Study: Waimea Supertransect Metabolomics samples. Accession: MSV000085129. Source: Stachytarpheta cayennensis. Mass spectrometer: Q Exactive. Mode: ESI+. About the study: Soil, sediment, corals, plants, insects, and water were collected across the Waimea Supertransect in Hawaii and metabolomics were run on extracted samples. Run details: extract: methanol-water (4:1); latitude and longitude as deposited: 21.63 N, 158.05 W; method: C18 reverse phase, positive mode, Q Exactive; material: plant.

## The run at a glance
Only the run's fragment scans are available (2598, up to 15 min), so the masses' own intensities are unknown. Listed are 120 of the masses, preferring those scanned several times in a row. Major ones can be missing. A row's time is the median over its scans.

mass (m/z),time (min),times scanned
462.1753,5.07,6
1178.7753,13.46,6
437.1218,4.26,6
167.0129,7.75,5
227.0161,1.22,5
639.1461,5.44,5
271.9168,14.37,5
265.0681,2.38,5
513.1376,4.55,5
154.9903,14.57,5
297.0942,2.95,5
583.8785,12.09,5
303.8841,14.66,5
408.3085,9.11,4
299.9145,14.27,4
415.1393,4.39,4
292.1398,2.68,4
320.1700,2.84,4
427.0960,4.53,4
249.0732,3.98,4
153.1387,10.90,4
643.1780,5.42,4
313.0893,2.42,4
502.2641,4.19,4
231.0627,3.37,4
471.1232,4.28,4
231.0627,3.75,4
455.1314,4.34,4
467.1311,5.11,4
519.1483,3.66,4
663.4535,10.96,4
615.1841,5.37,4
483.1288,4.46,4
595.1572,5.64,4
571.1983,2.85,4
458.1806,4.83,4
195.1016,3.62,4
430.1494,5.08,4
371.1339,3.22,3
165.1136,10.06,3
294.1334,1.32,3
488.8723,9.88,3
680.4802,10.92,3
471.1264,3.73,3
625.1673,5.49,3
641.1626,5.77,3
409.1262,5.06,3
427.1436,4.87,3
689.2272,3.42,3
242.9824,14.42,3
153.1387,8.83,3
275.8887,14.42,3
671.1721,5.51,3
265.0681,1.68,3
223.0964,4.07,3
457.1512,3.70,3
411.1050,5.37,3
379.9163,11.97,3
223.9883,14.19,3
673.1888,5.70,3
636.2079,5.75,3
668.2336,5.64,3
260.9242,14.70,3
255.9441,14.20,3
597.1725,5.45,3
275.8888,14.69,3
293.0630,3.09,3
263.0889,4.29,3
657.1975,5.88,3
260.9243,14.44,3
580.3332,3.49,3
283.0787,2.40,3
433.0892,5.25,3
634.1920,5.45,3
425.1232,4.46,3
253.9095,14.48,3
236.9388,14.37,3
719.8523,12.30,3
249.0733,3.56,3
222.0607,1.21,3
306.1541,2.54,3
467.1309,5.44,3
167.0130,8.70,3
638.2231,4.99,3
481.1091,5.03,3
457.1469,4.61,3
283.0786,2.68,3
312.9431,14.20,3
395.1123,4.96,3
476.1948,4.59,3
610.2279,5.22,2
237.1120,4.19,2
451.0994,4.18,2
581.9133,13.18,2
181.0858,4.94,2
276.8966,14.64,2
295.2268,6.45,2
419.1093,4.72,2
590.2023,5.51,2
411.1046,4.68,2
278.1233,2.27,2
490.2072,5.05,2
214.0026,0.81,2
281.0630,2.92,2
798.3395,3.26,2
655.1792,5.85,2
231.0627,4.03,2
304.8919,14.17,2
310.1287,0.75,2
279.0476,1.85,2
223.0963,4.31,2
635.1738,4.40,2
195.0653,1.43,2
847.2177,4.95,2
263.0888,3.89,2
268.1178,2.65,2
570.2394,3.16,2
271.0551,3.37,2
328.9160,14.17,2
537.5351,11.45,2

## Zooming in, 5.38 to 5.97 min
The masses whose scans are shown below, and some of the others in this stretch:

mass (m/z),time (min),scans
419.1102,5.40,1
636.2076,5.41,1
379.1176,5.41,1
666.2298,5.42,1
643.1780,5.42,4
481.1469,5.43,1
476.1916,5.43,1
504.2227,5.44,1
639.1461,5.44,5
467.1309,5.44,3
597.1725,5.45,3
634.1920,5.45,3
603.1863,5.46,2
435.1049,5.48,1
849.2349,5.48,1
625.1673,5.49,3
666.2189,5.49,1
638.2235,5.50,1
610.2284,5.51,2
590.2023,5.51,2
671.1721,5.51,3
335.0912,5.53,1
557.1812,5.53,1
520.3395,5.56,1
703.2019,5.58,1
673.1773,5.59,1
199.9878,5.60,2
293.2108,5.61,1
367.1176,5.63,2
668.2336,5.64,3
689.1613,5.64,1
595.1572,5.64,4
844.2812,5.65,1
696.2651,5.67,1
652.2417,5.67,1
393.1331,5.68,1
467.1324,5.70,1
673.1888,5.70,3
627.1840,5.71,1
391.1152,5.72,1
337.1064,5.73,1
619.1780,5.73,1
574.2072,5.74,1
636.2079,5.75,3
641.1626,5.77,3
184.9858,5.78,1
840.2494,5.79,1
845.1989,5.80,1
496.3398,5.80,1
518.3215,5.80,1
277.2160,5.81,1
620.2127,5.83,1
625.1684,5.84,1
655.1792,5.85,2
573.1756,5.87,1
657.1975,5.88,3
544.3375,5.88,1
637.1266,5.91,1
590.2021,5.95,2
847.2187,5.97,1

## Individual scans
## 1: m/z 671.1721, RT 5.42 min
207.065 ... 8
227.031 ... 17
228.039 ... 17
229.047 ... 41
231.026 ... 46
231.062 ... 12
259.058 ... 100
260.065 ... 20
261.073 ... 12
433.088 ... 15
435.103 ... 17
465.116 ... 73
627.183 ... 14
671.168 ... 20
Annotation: Tentative composition C34H32NaO13+.
Peaks: 671.168 C34H32NaO13+ precursor; 627.183 C33H32NaO11+; 465.116 C23H22NaO9+; 261.073 C12H14NaO5+; 259.058 C12H12NaO5+; 231.026 C10H8NaO5+; 228.039 C11H9NaO4+•; 227.031 C11H8NaO4+; 207.065 C11H11O4+

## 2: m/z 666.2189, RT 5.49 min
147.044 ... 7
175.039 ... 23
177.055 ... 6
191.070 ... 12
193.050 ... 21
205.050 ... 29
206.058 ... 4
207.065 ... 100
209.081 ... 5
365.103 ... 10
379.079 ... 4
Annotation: Tentative composition C34H36NO13+. Another ion of the same compound would help confirm this.
Peaks: 365.103 C21H17O6+; 209.081 C11H13O4+; 207.065 C11H11O4+; 205.050 C11H9O4+; 193.050 C10H9O4+; 191.070 C11H11O3+; 177.055 C10H9O3+; 175.039 C10H7O3+; 147.044 C9H7O2+

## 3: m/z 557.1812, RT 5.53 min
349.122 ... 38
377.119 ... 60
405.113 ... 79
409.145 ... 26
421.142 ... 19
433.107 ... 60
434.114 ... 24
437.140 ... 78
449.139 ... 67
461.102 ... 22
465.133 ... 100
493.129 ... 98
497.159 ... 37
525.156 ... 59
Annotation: C32H29O9+; most likely C32H28O9 as [M+H]+. No structure assigned.
Peaks: 525.156 C31H25O8+; 493.129 C30H21O7+; 465.133 C29H21O6+; 461.102 C29H17O6+; 449.139 C29H21O5+; 437.140 C28H21O5+; 434.114 C28H18O5+•; 409.145 C27H21O4+; 405.113 C27H17O4+; 377.119 C26H17O3+; 349.122 C25H17O2+

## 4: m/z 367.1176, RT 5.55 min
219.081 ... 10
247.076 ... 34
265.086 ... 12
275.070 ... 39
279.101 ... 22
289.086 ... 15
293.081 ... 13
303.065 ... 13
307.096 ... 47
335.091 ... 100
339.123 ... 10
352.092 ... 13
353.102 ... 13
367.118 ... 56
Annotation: C21H19O6+; most likely C21H18O6 as [M+H]+. No structure assigned.
Peaks: 367.118 C21H19O6+ precursor; 353.102 C20H17O6+; 339.123 C20H19O5+; 335.091 C20H15O5+; 307.096 C19H15O4+; 303.065 C19H11O4+; 293.081 C18H13O4+; 289.086 C19H13O3+; 275.070 C18H11O3+; 265.086 C17H13O3+; 247.076 C17H11O2+; 219.081 C16H11O+

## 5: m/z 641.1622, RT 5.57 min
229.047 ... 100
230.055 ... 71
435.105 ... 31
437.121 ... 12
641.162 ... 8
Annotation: Tentative composition C33H30NaO12+. Another ion of the same compound would help confirm this.
Peaks: 641.162 C33H30NaO12+ precursor; 437.121 C22H22NaO8+; 435.105 C22H20NaO8+; 230.055 C11H11NaO4+•; 229.047 C11H10NaO4+

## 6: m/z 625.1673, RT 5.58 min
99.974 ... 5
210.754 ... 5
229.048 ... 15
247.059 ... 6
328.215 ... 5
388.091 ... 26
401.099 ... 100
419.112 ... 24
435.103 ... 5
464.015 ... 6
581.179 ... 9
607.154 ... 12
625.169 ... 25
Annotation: Tentative composition C33H30NaO11+. Another ion of the same compound would help confirm this.
Peaks: 625.169 C33H30NaO11+ precursor; 581.179 C32H30NaO9+; 419.112 C22H20NaO7+; 401.099 C22H18NaO6+; 247.059 C11H12NaO5+; 229.048 C11H10NaO4+

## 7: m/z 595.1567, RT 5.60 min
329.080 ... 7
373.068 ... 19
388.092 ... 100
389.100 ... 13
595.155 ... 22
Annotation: C32H28NaO10+; most likely C32H28O10 as [M+Na]+. No structure assigned. This scan alone may not settle the call.
Peaks: 595.155 C32H28NaO10+ precursor; 389.100 C21H18NaO6+; 388.092 C21H17NaO6+•; 373.068 C20H14NaO6+; 329.080 C19H14NaO4+

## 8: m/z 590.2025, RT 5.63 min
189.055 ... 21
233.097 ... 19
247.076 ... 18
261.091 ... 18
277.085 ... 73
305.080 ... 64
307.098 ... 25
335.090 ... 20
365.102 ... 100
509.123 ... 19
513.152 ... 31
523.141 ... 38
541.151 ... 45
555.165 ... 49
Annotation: Tentative composition C32H32NO10+. Another ion of the same compound would help confirm this.
Peaks: 555.165 C32H27O9+; 541.151 C31H25O9+; 523.141 C31H23O8+; 509.123 C30H21O8+; 365.102 C21H17O6+; 307.098 C19H15O4+; 305.080 C19H13O4+; 247.076 C17H11O2+; 233.097 C17H13O+; 189.055 C11H9O3+

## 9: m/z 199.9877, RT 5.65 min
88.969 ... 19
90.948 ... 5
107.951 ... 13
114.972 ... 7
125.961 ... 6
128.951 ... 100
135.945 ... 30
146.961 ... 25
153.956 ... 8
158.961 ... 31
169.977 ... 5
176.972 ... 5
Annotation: Likely inorganic or metal-containing ion.

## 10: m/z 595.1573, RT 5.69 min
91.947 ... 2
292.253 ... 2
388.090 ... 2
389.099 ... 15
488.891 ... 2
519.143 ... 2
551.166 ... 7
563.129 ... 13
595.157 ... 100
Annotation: Tentative composition C32H28NaO10+. This scan alone may not settle the call.

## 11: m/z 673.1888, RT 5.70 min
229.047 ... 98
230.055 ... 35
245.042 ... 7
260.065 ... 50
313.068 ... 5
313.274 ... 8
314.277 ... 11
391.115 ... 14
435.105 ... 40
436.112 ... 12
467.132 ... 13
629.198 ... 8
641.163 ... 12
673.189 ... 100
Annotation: C34H34NaO13+; most likely C34H34O13 as [M+Na]+. No structure assigned. Likely class: Benzene and substituted derivatives.
Peaks: 673.189 C34H34NaO13+ precursor; 641.163 C33H30NaO12+; 467.132 C23H24NaO9+; 436.112 C22H21NaO8+•; 435.105 C22H20NaO8+; 391.115 C21H20NaO6+; 313.068 C15H14NaO6+; 260.065 C12H13NaO5+•; 245.042 C11H10NaO5+; 230.055 C11H11NaO4+•; 229.047 C11H10NaO4+

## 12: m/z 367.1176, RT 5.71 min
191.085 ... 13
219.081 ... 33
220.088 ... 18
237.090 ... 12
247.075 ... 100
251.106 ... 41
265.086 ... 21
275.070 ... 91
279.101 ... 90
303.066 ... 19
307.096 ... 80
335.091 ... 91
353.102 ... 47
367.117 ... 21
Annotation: C21H19O6+; most likely C21H18O6 as [M+H]+. No structure assigned.
Peaks: 367.117 C21H19O6+ precursor; 353.102 C20H17O6+; 335.091 C20H15O5+; 307.096 C19H15O4+; 303.066 C19H11O4+; 279.101 C18H15O3+; 275.070 C18H11O3+; 265.086 C17H13O3+; 251.106 C17H15O2+; 247.075 C17H11O2+; 220.088 C16H12O+•; 219.081 C16H11O+; 191.085 C15H11+

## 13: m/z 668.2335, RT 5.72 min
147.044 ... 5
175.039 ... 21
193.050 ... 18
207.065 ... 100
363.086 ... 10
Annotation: Comes out with scan 11, and the two masses fit one molecule, C34H34O13, as [M+Na]+ there and [M+NH4]+ here. So this ion is probably C34H38NO13+.
Peaks: 363.086 C21H15O6+; 207.065 C11H11O4+; 193.050 C10H9O4+; 175.039 C10H7O3+; 147.044 C9H7O2+

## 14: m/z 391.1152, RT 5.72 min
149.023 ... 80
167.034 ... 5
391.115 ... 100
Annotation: Tentative composition C21H20NaO6+.
Peaks: 391.115 C21H20NaO6+ precursor; 167.034 C8H7O4+; 149.023 C8H5O3+

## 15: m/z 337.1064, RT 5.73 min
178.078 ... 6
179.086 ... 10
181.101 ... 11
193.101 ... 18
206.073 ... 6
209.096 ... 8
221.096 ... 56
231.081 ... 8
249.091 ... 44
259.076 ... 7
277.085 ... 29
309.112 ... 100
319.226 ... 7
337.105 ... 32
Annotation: Tentative composition C20H17O5+.
Peaks: 337.105 C20H17O5+ precursor; 309.112 C19H17O4+; 259.076 C18H11O2+; 249.091 C17H13O2+; 231.081 C17H11O+; 221.096 C16H13O+; 209.096 C15H13O+; 193.101 C15H13+; 181.101 C14H13+; 179.086 C14H11+

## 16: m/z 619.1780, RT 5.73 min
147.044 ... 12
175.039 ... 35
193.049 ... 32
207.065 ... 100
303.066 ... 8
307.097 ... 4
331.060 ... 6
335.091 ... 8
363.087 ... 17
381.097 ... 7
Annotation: Tentative composition C33H31O12+.
Peaks: 381.097 C21H17O7+; 363.087 C21H15O6+; 307.097 C19H15O4+; 303.066 C19H11O4+; 207.065 C11H11O4+; 193.049 C10H9O4+; 175.039 C10H7O3+; 147.044 C9H7O2+

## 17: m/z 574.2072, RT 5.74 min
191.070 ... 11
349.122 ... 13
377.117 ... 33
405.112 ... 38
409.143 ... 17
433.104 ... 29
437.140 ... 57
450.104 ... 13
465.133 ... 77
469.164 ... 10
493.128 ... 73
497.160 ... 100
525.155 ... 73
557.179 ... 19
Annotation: C32H32NO9+; most likely C32H28O9 as [M+NH4]+. No structure assigned.
Peaks: 525.155 C31H25O8+; 497.160 C30H25O7+; 493.128 C30H21O7+; 469.164 C29H25O6+; 465.133 C29H21O6+; 437.140 C28H21O5+; 409.143 C27H21O4+; 349.122 C25H17O2+; 191.070 C11H11O3+

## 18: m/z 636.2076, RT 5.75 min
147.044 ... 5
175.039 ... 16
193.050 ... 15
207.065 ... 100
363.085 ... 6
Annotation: C33H34NO12+; most likely C33H30O12 as [M+NH4]+. No structure assigned.
Peaks: 207.065 C11H11O4+; 193.050 C10H9O4+; 175.039 C10H7O3+; 147.044 C9H7O2+

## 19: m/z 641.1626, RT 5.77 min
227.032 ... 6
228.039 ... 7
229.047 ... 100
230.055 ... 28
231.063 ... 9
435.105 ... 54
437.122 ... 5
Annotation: Elutes with scan 18, and together they fit one molecule, C33H30O12, as [M+NH4]+ there and [M+Na]+ here. That would make the ion C33H30NaO12+.
Peaks: 437.122 C22H22NaO8+; 435.105 C22H20NaO8+; 231.063 C11H12NaO4+; 230.055 C11H11NaO4+•; 229.047 C11H10NaO4+; 227.032 C11H8NaO4+

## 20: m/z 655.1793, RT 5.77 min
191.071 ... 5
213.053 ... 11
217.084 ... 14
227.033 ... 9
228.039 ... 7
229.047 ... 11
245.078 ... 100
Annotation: Tentative composition C34H32NaO12+. Another ion of the same compound would help confirm this.
Peaks: 245.078 C12H14NaO4+; 229.047 C11H10NaO4+; 227.033 C11H8NaO4+; 217.084 C11H14NaO3+; 213.053 C11H10NaO3+; 191.071 C11H11O3+

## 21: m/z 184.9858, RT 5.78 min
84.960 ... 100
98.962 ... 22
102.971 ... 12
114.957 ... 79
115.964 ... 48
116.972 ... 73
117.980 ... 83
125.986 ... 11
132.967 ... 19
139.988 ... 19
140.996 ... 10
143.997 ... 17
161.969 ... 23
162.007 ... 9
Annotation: Likely inorganic or metal-containing ion.

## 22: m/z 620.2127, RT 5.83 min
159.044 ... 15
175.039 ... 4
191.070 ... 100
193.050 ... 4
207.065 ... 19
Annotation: Tentative composition C33H34NO11+. Another ion of the same compound would help confirm this.
Peaks: 207.065 C11H11O4+; 193.050 C10H9O4+; 191.070 C11H11O3+; 175.039 C10H7O3+; 159.044 C10H7O2+

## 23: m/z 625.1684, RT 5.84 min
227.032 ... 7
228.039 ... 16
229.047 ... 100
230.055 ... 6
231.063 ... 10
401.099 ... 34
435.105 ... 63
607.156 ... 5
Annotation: Formula candidates: C33H30NaO11+, score 0.54. If right, neutral C33H30O11, [M+Na]+. Assuming C33H30NaO11+: assigned ions: 435.105 C22H20NaO8+, 401.099 C22H18NaO6+, 231.063 C11H12NaO4+, 229.047 C11H10NaO4+, 227.032 C11H8NaO4+.

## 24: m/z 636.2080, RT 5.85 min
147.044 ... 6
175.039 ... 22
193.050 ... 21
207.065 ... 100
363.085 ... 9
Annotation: C33H34NO12+; most likely C33H30O12 as [M+NH4]+. No structure assigned.
Peaks: 207.065 C11H11O4+; 193.050 C10H9O4+; 175.039 C10H7O3+; 147.044 C9H7O2+

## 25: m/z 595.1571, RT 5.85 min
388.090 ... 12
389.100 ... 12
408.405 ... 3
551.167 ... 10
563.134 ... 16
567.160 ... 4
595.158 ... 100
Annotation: C32H28NaO10+; most likely C32H28O10 as [M+Na]+. No structure assigned.
Peaks: 595.158 C32H28NaO10+ precursor; 563.134 C31H24NaO9+; 551.167 C31H28NaO8+; 389.100 C21H18NaO6+

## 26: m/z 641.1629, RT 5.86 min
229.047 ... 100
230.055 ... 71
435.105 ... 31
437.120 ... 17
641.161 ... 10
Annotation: Comes out with scan 18, and together they fit one molecule, C33H30O12, as [M+NH4]+ there and [M+Na]+ here. The ion is then C33H30NaO12+.
Peaks: 641.161 C33H30NaO12+ precursor; 437.120 C31H17O3+; 435.105 C22H20NaO8+; 230.055 C11H11NaO4+•; 229.047 C11H10NaO4+

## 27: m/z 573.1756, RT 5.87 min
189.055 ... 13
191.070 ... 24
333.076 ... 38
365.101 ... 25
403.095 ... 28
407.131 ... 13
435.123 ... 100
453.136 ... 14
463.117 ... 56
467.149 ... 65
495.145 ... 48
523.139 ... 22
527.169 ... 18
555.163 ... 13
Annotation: C32H29O10+; most likely C32H28O10 as [M+H]+. No structure assigned.
Peaks: 523.139 C31H23O8+; 495.145 C30H23O7+; 467.149 C29H23O6+; 463.117 C29H19O6+; 453.136 C28H21O6+; 435.123 C28H19O5+; 333.076 C20H13O5+; 191.070 C11H11O3+; 189.055 C11H9O3+

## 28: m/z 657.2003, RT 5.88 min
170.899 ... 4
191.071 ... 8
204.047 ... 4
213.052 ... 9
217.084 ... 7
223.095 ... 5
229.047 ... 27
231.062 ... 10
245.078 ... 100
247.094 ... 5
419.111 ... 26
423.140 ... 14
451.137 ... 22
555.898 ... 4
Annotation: Not annotated.

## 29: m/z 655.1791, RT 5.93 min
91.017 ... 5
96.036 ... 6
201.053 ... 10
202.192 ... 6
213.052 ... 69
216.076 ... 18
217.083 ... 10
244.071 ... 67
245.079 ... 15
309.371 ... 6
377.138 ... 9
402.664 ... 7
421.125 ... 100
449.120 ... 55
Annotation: Tentative composition C34H32NaO12+. Another ion of the same compound would help confirm this.
Peaks: 449.120 C23H22NaO8+; 421.125 C22H22NaO7+; 245.079 C12H14NaO4+; 244.071 C12H13NaO4+•; 217.083 C11H14NaO3+; 216.076 C11H13NaO3+•; 213.052 C11H10NaO3+; 201.053 C10H10NaO3+

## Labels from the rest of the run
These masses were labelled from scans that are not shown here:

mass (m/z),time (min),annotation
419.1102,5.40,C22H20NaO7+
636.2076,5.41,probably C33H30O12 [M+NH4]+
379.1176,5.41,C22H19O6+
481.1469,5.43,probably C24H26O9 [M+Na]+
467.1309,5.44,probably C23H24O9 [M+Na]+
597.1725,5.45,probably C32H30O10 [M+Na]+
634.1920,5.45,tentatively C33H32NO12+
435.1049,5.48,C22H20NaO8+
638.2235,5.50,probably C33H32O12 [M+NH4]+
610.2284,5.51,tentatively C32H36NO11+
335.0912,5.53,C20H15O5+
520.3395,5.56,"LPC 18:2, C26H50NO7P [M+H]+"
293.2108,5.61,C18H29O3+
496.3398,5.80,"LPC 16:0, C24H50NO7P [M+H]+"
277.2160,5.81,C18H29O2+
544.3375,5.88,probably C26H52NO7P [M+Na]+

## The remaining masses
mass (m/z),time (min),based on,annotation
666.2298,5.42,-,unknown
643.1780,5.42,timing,probably [M+Na]+ of the molecule that gives 638.2235 (C33H32O12)
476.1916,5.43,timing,probably [M+NH4]+ of the molecule that gives 481.1469 (C24H26O9)
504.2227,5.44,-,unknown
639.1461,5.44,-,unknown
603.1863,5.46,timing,probably [M+H-H2O]+ of the molecule that gives 638.2235 (C33H32O12)
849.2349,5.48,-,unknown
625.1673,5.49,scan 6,tentatively C33H30NaO11+
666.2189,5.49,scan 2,tentatively C34H36NO13+
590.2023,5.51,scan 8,tentatively C32H32NO10+
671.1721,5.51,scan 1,tentatively C34H32NaO13+
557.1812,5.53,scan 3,probably C32H28O9 [M+H]+
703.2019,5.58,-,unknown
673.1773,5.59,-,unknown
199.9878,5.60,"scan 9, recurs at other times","probably an inorganic or metal-containing ion (perhaps background, or a peak's tail)"
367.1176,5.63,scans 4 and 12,probably C21H18O6 [M+H]+
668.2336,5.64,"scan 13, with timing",probably [M+NH4]+ of the molecule that gives 673.1888 (C34H34O13)
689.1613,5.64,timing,probably [M+K]+ of the molecule that gives 673.1888 (C34H34O13)
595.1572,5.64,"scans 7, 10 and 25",probably C32H28O10 [M+Na]+
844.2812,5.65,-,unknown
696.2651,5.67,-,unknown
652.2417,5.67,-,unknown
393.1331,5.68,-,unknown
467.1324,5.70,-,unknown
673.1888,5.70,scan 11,probably C34H34O13 [M+Na]+
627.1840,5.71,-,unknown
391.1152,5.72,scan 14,tentatively C21H20NaO6+
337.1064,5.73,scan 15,tentatively C20H17O5+
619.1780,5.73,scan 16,tentatively C33H31O12+
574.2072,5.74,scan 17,probably C32H28O9 [M+NH4]+
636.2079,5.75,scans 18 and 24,probably C33H30O12 [M+NH4]+
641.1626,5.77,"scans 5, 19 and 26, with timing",probably [M+Na]+ of the molecule that gives 636.2079 (C33H30O12)
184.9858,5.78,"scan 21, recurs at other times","probably an inorganic or metal-containing ion (perhaps background, or a peak's tail)"
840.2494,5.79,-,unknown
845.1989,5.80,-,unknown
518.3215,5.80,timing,probably [M+Na]+ of the molecule that gives 496.3398 (LPC 16:0)
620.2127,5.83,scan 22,tentatively C33H34NO11+
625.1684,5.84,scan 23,unknown
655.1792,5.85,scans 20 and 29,tentatively C34H32NaO12+
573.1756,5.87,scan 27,probably C32H28O10 [M+H]+
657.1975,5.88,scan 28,unknown
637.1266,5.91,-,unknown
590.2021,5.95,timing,probably [M+NH4]+ of the molecule that gives 573.1756 (C32H28O10)
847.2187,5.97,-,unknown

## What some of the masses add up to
- At 5.43 min, 2 masses probably come from one molecule, C24H26O9: 481.1469 [M+Na]+ and 476.1916 [M+NH4]+.
- At 5.50 min, 3 masses probably come from one molecule, C33H32O12: 638.2235 [M+NH4]+, 643.1780 [M+Na]+ and 603.1863 [M+H-H2O]+.
- At 5.70 min, 3 masses probably come from one molecule, C34H34O13: 673.1888 [M+Na]+, 668.2336 [M+NH4]+ and 689.1613 [M+K]+.
- At 5.75 min, 2 masses probably come from one molecule, C33H30O12: 636.2079 [M+NH4]+ and 641.1626 [M+Na]+.
- At 5.80 min, 2 masses probably come from one molecule, LPC 16:0 (C24H50NO7P): 496.3398 [M+H]+ and 518.3215 [M+Na]+.
- At 5.87 min, 2 masses probably come from one molecule, C32H28O10: 573.1756 [M+H]+ and 590.2021 [M+NH4]+.